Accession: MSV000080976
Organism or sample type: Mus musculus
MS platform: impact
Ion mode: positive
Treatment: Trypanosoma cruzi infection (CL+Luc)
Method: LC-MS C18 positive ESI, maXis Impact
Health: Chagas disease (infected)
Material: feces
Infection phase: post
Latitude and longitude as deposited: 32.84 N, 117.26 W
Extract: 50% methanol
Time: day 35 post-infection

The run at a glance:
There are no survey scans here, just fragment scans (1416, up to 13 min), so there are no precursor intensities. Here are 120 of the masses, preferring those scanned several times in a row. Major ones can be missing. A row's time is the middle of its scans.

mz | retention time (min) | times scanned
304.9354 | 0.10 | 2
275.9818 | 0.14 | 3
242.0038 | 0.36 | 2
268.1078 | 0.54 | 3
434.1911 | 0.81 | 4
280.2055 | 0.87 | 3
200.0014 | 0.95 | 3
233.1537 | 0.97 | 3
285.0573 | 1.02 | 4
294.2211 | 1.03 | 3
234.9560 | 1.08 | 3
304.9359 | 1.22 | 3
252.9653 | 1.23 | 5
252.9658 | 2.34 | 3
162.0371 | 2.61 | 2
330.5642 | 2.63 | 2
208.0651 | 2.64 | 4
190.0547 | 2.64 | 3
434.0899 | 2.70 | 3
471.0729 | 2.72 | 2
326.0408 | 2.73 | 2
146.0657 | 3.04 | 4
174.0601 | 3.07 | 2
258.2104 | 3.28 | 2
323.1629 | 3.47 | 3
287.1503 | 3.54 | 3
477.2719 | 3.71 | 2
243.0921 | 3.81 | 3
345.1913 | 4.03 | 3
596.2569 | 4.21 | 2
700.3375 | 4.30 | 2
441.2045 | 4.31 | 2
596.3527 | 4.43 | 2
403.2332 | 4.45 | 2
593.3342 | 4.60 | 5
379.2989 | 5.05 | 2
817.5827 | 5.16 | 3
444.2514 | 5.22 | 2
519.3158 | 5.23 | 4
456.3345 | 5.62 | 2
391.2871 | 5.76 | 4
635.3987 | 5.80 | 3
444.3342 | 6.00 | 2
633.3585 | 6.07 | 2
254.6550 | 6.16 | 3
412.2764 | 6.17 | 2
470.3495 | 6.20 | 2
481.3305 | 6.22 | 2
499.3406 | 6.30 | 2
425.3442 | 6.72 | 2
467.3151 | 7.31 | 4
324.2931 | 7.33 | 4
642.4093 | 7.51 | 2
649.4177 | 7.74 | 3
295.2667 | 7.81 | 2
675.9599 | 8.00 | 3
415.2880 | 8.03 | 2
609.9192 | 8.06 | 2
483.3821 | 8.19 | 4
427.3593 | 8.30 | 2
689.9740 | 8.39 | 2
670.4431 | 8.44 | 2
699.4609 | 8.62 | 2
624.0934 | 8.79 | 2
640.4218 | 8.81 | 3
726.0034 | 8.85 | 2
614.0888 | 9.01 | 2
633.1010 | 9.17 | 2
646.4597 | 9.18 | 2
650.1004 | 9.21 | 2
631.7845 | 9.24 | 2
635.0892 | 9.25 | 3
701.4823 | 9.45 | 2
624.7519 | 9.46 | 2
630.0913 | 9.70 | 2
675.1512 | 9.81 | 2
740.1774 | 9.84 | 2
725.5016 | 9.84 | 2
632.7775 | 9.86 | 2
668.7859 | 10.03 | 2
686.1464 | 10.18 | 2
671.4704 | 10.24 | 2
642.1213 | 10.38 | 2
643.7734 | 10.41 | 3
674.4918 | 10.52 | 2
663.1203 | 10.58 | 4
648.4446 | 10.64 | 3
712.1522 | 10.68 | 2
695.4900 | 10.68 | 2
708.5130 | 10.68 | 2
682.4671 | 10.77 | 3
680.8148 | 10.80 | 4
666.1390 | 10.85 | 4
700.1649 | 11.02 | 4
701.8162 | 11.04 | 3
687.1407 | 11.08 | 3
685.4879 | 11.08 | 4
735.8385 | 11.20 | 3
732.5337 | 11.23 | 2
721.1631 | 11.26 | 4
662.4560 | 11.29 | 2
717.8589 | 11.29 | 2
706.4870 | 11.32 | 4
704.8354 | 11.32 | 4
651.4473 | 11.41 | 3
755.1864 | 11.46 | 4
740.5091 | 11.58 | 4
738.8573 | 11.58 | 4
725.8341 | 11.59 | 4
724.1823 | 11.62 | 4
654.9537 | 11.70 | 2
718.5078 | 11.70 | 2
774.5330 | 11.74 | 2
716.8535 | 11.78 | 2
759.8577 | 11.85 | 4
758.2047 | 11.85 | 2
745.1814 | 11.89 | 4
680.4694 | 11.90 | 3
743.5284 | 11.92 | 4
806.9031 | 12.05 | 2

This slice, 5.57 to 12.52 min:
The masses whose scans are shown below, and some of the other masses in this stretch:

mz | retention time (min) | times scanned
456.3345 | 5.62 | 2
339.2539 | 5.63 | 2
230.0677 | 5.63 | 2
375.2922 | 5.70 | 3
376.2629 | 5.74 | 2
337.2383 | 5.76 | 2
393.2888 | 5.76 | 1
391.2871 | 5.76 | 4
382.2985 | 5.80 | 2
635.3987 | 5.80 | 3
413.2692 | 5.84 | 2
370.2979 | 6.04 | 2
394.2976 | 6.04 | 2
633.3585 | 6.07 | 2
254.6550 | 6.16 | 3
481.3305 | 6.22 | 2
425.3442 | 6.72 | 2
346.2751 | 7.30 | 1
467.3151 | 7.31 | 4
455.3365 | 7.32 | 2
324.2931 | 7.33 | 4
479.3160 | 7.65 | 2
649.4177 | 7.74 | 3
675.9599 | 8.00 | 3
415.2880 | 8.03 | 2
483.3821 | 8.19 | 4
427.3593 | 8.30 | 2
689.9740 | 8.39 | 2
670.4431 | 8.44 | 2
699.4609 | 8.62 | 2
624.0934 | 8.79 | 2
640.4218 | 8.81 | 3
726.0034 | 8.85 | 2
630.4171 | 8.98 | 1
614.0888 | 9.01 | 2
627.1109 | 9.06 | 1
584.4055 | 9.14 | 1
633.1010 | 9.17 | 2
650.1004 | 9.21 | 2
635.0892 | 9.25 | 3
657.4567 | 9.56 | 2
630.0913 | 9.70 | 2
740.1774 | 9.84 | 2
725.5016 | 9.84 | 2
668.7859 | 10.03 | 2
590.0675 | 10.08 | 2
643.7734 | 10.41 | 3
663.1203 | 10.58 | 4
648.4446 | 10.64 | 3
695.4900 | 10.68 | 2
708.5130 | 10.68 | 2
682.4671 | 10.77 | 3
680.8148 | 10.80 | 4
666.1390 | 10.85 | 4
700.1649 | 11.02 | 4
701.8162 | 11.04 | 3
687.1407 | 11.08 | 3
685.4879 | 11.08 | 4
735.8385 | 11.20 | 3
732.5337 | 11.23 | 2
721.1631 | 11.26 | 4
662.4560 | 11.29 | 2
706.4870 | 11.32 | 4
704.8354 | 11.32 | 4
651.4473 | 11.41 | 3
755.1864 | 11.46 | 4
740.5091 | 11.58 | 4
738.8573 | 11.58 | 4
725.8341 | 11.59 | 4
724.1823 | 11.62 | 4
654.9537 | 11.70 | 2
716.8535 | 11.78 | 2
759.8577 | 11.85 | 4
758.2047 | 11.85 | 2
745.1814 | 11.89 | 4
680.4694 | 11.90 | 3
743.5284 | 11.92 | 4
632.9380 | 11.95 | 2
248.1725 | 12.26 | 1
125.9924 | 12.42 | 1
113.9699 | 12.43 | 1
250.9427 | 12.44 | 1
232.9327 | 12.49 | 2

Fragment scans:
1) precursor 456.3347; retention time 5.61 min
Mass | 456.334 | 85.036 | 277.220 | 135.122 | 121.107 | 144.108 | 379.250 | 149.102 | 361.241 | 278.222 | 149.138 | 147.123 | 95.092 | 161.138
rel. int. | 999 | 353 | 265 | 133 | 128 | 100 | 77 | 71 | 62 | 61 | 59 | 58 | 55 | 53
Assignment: Best ion formula, uncertain: C25H46NO6+.

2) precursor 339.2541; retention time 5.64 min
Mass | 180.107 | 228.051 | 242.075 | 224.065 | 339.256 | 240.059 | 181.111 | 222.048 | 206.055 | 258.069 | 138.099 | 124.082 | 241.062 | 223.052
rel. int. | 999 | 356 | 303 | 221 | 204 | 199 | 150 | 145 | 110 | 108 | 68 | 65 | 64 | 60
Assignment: Best ion formula, uncertain: C18H36NaO4+. Another ion of the same compound would help confirm this. Much of the strong signal is not assigned to this ion.

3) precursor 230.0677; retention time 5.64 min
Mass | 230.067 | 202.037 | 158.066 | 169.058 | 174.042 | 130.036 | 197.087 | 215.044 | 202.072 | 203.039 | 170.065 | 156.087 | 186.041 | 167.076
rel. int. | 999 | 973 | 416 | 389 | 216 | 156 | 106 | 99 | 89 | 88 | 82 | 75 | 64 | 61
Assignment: Mass differences fit C2H4 to 202.037. Ranked ion formulas (unconfirmed): C10H16NOS2+, score 0.56. If right, neutral C10H15NOS2, [M+H]+. Under C10H16NOS2+: assigned product ions: 202.072 C9H16NS2+, 202.037 C8H12NOS2+, 186.041 C8H12NS2+, 174.042 C7H12NS2+, 170.065 C8H12NOS+, 158.066 C7H12NOS+.

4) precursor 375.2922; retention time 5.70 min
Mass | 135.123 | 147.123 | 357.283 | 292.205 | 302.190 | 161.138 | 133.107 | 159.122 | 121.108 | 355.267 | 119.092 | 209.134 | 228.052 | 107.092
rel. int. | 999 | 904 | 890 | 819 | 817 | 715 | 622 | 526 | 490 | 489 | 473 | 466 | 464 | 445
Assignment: Ion formula C24H39O3+; adduct and structure open. Much of the strong signal is not assigned to this ion.

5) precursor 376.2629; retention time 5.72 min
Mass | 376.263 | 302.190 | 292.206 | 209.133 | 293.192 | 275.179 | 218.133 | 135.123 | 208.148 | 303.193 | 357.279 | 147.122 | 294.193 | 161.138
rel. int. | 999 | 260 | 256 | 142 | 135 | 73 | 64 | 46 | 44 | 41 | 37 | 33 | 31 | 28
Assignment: [M+H]+ of C21H33N3O3; best candidate, uncertain: CC(C)(C)C(=O)Nc1cc(NC(=O)C(C)(C)C)cc(NC(=O)C(C)(C)C)c1.

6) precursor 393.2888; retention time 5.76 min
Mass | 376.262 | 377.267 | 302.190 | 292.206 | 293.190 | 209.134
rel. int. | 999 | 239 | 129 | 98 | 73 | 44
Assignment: Comes out with scan 5, and together they fit one molecule, C21H33N3O3, as [M+H]+ there and [M+NH4]+ here. [M+NH4]+ of C21H33N3O3; best candidate, uncertain: CC(C)(C)C(=O)Nc1cc(NC(=O)C(C)(C)C)cc(NC(=O)C(C)(C)C)c1. Estimated probability 0.66.
Ranked candidates for C21H33N3O3 [M+NH4]+:
- CC(C)(C)C(=O)Nc1cc(NC(=O)C(C)(C)C)cc(NC(=O)C(C)(C)C)c1 (0.66)
- N-[3,5-bis(2-methylbutanoylamino)phenyl]-2-methylbutanamide, CCC(C)C(=O)Nc1cc(NC(=O)C(C)CC)cc(NC(=O)C(C)CC)c1 (0.05)
- not listed (0.29)
Peak formulas, by exact mass:
- m/z 376.262 C21H34N3O3+ loss of NH3
- m/z 292.206 C16H26N3O2+ loss of C5H11NO
- m/z 209.134 C16H17+

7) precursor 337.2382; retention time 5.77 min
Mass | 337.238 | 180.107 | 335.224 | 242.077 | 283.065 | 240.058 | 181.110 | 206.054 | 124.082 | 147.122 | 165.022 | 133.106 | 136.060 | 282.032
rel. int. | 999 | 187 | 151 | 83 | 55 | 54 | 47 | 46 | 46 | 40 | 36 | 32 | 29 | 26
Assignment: Best ion formula, uncertain: C20H33O4+. A better scan would help confirm this.

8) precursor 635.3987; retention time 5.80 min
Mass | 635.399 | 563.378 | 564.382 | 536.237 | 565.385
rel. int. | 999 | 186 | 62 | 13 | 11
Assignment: Likely formula C30H60O12 ([M+Na]+, ion C30H60NaO12+). Another ion of the same compound would help confirm this. Estimated probability 0.77.

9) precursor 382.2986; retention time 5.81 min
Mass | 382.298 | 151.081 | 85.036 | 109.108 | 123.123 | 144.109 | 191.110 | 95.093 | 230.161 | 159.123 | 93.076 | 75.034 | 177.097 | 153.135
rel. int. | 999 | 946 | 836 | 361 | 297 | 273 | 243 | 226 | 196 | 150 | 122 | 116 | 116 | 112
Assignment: Best ion formula, uncertain: C22H40NO4+. A better scan would help confirm this. Much of the strong signal is not assigned to this ion.

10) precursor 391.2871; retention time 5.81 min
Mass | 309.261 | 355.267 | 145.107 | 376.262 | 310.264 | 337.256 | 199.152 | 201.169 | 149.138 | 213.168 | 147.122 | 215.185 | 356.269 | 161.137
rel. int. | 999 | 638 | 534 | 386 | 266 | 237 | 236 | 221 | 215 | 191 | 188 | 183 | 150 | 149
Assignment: Ion formula C24H39O4+; adduct and structure open. A better scan would help confirm this.

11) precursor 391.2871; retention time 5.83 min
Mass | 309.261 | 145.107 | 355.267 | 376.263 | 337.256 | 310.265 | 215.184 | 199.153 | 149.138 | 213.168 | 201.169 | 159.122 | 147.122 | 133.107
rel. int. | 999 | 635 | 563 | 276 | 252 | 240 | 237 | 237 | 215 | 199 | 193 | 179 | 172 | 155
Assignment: Ion formula C24H39O4+; adduct and structure open. A better scan would help confirm this. Much of the strong signal is not assigned to this ion.

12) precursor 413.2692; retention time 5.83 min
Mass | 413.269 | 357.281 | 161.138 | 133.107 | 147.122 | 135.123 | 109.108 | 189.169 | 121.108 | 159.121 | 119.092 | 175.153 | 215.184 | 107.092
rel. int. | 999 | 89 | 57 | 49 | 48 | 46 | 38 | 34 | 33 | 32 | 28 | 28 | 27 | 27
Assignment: Likely formula C24H38O4 ([M+Na]+, ion C24H38NaO4+).

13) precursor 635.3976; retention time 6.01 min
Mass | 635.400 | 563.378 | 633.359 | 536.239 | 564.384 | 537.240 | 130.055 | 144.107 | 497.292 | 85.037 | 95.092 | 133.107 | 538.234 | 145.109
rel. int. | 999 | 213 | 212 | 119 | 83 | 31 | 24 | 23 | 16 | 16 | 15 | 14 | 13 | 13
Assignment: Best ion formula, uncertain: C30H60NaO12+. Another ion of the same compound would help confirm this.

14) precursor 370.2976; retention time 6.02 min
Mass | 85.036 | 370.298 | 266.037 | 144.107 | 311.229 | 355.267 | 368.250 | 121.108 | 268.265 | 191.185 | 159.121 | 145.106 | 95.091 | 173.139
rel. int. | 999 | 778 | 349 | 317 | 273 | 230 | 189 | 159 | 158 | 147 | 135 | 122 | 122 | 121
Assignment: Ion formula C21H40NO4+; adduct and structure open. Much of the strong signal is not assigned to this ion.

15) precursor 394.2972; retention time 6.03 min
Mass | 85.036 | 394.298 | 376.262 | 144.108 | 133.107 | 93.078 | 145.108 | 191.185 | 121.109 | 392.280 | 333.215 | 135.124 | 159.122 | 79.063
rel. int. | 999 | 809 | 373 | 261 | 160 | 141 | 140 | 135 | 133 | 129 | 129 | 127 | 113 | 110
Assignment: Ion formula C23H40NO4+; adduct and structure open. A better scan would help confirm this.

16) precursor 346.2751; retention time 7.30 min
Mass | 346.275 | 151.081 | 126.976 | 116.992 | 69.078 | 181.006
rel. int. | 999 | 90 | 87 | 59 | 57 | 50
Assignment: Best ion formula, uncertain: C20H37NNaO2+. Another ion of the same compound would help confirm this.

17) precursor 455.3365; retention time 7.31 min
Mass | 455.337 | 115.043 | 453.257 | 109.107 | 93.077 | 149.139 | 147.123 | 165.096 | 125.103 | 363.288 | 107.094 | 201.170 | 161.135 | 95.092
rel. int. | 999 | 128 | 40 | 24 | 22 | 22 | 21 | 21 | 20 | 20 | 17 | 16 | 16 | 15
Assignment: Best ion formula, uncertain: C24H48NaO6+. A better scan would help confirm this.

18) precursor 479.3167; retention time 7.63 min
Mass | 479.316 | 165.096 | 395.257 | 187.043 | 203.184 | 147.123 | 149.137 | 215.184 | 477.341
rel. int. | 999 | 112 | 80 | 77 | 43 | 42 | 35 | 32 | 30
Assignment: Best ion formula, uncertain: C29H44NaO4+. A better scan would help confirm this.

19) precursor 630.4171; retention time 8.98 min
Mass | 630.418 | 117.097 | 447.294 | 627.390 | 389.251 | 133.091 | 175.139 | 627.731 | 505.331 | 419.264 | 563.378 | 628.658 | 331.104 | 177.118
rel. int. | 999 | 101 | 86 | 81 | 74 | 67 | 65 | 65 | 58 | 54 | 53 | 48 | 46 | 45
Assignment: Likely siloxane background ion. A better scan would help confirm this. Estimated probability 0.93.

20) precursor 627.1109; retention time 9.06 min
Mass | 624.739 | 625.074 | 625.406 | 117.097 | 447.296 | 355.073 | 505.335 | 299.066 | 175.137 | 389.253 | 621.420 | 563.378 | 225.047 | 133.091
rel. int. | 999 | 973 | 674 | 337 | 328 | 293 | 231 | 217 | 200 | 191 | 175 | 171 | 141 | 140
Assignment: Likely siloxane background ion. A better scan would help confirm this. Estimated probability 0.93.

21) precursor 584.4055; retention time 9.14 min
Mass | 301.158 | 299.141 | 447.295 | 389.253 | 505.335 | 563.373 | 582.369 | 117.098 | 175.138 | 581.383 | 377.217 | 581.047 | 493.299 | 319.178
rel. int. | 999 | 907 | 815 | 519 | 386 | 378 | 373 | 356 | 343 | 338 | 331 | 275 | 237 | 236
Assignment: Best ion formula, uncertain: C28H58NO11+. This spectrum alone may not be enough to confirm it. Much of the strong signal is not assigned to this ion.

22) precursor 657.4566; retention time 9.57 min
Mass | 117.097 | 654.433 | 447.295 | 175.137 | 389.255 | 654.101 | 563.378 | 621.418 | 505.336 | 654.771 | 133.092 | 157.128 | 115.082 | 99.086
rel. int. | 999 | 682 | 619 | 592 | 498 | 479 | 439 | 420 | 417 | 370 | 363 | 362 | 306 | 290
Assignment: Best ion formula, uncertain: C34H66NaO10+. This spectrum alone may not be enough to confirm it. Much of the strong signal is not assigned to this ion.

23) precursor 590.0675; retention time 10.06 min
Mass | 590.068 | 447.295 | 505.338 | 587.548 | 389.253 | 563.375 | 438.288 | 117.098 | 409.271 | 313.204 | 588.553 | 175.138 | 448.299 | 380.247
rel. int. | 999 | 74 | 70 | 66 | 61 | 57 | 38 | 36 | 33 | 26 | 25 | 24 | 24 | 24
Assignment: Likely inorganic or metal-containing ion. A better scan would help confirm this. Estimated probability 0.78.

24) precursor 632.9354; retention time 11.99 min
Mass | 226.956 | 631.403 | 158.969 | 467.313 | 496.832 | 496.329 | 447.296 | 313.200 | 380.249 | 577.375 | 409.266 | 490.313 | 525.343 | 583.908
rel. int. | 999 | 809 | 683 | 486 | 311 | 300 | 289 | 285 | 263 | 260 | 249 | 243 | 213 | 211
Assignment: Likely inorganic or metal-containing ion. A better scan would help confirm this. Estimated probability 0.56.

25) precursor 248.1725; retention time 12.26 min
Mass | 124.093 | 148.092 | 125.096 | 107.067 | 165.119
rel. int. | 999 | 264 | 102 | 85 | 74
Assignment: Best ion formula, uncertain: C12H19N6+. What was isolated is the M+1 isotope of that ion.

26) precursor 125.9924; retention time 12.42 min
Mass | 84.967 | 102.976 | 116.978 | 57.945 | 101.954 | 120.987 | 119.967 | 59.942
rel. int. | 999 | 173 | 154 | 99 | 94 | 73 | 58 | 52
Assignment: Likely inorganic or metal-containing ion. Estimated probability 0.80.

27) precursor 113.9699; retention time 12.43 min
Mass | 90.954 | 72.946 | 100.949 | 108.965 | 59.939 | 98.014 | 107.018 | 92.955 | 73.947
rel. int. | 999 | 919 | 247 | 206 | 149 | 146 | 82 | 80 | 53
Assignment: Likely inorganic or metal-containing ion. Estimated probability 0.80.

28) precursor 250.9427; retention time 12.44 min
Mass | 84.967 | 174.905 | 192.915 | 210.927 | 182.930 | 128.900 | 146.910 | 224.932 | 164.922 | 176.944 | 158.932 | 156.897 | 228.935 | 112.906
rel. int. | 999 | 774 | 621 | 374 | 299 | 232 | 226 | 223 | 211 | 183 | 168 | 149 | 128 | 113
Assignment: Likely inorganic or metal-containing ion. Estimated probability 0.80.

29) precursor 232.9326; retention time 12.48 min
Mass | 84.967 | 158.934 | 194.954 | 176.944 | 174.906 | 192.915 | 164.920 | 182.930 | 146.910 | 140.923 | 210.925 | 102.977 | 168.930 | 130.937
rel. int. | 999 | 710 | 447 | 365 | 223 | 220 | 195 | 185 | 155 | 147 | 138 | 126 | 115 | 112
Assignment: Likely inorganic or metal-containing ion. Estimated probability 0.80.

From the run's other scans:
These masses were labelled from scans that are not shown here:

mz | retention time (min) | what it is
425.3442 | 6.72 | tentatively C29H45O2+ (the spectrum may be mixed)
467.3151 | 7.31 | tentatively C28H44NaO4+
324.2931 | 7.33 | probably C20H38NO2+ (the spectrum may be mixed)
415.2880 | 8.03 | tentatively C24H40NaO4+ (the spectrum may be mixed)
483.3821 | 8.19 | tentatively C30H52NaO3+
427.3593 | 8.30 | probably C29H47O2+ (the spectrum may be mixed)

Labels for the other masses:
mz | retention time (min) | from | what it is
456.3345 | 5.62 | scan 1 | tentatively C25H46NO6+
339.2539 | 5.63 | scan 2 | tentatively C18H36NaO4+ (the spectrum may be mixed)
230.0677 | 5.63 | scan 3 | unknown
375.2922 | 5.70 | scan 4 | probably C24H39O3+ (the spectrum may be mixed)
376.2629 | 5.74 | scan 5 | tentatively CC(C)(C)C(=O)Nc1cc(NC(=O)C(C)(C)C)cc(NC(=O)C(C)(C)C)c1, C21H33N3O3 [M+H]+, usually a lab contaminant
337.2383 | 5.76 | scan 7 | tentatively C20H33O4+
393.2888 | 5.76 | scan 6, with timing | probably [M+NH4]+ of the molecule that gives 376.2629 (C21H33N3O3), usually a lab contaminant
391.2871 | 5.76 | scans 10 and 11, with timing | probably [M+H]+ of the molecule that gives 413.2692 (C24H38O4)
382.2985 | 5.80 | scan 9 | tentatively C22H40NO4+ (the spectrum may be mixed)
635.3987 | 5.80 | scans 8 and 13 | probably C30H60O12 [M+Na]+
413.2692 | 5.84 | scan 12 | probably C24H38O4 [M+Na]+
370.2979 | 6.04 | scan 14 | probably C21H40NO4+ (the spectrum may be mixed)
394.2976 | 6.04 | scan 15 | probably C23H40NO4+
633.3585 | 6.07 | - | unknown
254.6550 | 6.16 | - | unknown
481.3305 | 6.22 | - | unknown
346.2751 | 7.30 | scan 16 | tentatively C20H37NNaO2+
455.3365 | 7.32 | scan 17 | tentatively C24H48NaO6+
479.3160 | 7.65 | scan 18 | tentatively C29H44NaO4+
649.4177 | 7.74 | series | probably an ethoxylated polymer, in a series 44.026 Da apart in neutral mass
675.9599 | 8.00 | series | probably an ethoxylated polymer, in a series 44.026 Da apart in neutral mass
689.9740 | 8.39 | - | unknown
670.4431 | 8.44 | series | probably an ethoxylated polymer, in a series 44.026 Da apart in neutral mass
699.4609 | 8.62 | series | probably an ethoxylated polymer, in a series 44.026 Da apart in neutral mass
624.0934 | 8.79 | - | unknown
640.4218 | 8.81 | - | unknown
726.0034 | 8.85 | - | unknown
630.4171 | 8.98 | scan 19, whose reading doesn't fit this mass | unknown
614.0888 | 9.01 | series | probably an ethoxylated polymer, in a series 44.026 Da apart in neutral mass
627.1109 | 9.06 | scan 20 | probably a siloxane background ion
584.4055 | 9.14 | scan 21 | tentatively C28H58NO11+ (the spectrum may be mixed)
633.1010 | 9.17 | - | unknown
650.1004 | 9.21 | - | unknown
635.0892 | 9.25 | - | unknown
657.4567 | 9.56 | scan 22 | tentatively C34H66NaO10+ (the spectrum may be mixed), in a PEG-type series, so probably a contaminant
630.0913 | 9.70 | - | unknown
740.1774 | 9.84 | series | probably an ethoxylated polymer, in a series 44.026 Da apart in neutral mass
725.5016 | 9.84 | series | probably an ethoxylated polymer, in a series 44.026 Da apart in neutral mass
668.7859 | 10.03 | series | probably an ethoxylated polymer, in a series 44.026 Da apart in neutral mass
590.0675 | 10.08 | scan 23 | probably an inorganic or metal-containing ion
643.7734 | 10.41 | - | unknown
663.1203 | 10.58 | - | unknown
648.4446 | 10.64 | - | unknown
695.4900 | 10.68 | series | probably an ethoxylated polymer, in a series 44.026 Da apart in neutral mass
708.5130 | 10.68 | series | probably an ethoxylated polymer, in a series 44.026 Da apart in neutral mass
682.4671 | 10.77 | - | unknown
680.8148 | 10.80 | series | probably an ethoxylated polymer, in a series 44.026 Da apart in neutral mass
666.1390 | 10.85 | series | probably an ethoxylated polymer, in a series 44.026 Da apart in neutral mass
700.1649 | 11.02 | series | probably an ethoxylated polymer, in a series 44.026 Da apart in neutral mass
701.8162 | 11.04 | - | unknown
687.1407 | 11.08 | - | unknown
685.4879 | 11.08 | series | probably an ethoxylated polymer, in a series 44.026 Da apart in neutral mass
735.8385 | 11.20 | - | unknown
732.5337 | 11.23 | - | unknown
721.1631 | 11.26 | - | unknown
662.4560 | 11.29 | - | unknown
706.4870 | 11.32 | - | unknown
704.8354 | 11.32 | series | probably an ethoxylated polymer, in a series 44.026 Da apart in neutral mass
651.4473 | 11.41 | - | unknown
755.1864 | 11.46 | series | probably an ethoxylated polymer, in a series 44.026 Da apart in neutral mass
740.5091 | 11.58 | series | probably an ethoxylated polymer, in a series 44.026 Da apart in neutral mass
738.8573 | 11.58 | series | probably an ethoxylated polymer, in a series 44.026 Da apart in neutral mass
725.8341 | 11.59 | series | probably an ethoxylated polymer, in a series 44.026 Da apart in neutral mass
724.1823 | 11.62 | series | probably an ethoxylated polymer, in a series 44.026 Da apart in neutral mass
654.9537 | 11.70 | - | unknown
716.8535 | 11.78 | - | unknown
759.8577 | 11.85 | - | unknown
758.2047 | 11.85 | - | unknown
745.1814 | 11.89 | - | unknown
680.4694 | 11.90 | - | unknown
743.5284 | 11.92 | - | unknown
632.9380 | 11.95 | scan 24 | probably an inorganic or metal-containing ion
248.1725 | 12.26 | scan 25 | perhaps an isotope peak of C12H19N6+
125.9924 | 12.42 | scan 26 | probably an inorganic or metal-containing ion
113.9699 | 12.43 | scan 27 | probably an inorganic or metal-containing ion
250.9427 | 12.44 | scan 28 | probably an inorganic or metal-containing ion
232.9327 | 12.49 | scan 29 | probably an inorganic or metal-containing ion

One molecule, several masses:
- At 5.74 min, 2 masses probably come from one molecule, tentatively CC(C)(C)C(=O)Nc1cc(NC(=O)C(C)(C)C)cc(NC(=O)C(C)(C)C)c1 (C21H33N3O3), usually a lab contaminant: 376.2629 [M+H]+ and 393.2888 [M+NH4]+.
- At 5.84 min, 2 masses probably come from one molecule, C24H38O4: 413.2692 [M+Na]+ and 391.2871 [M+H]+.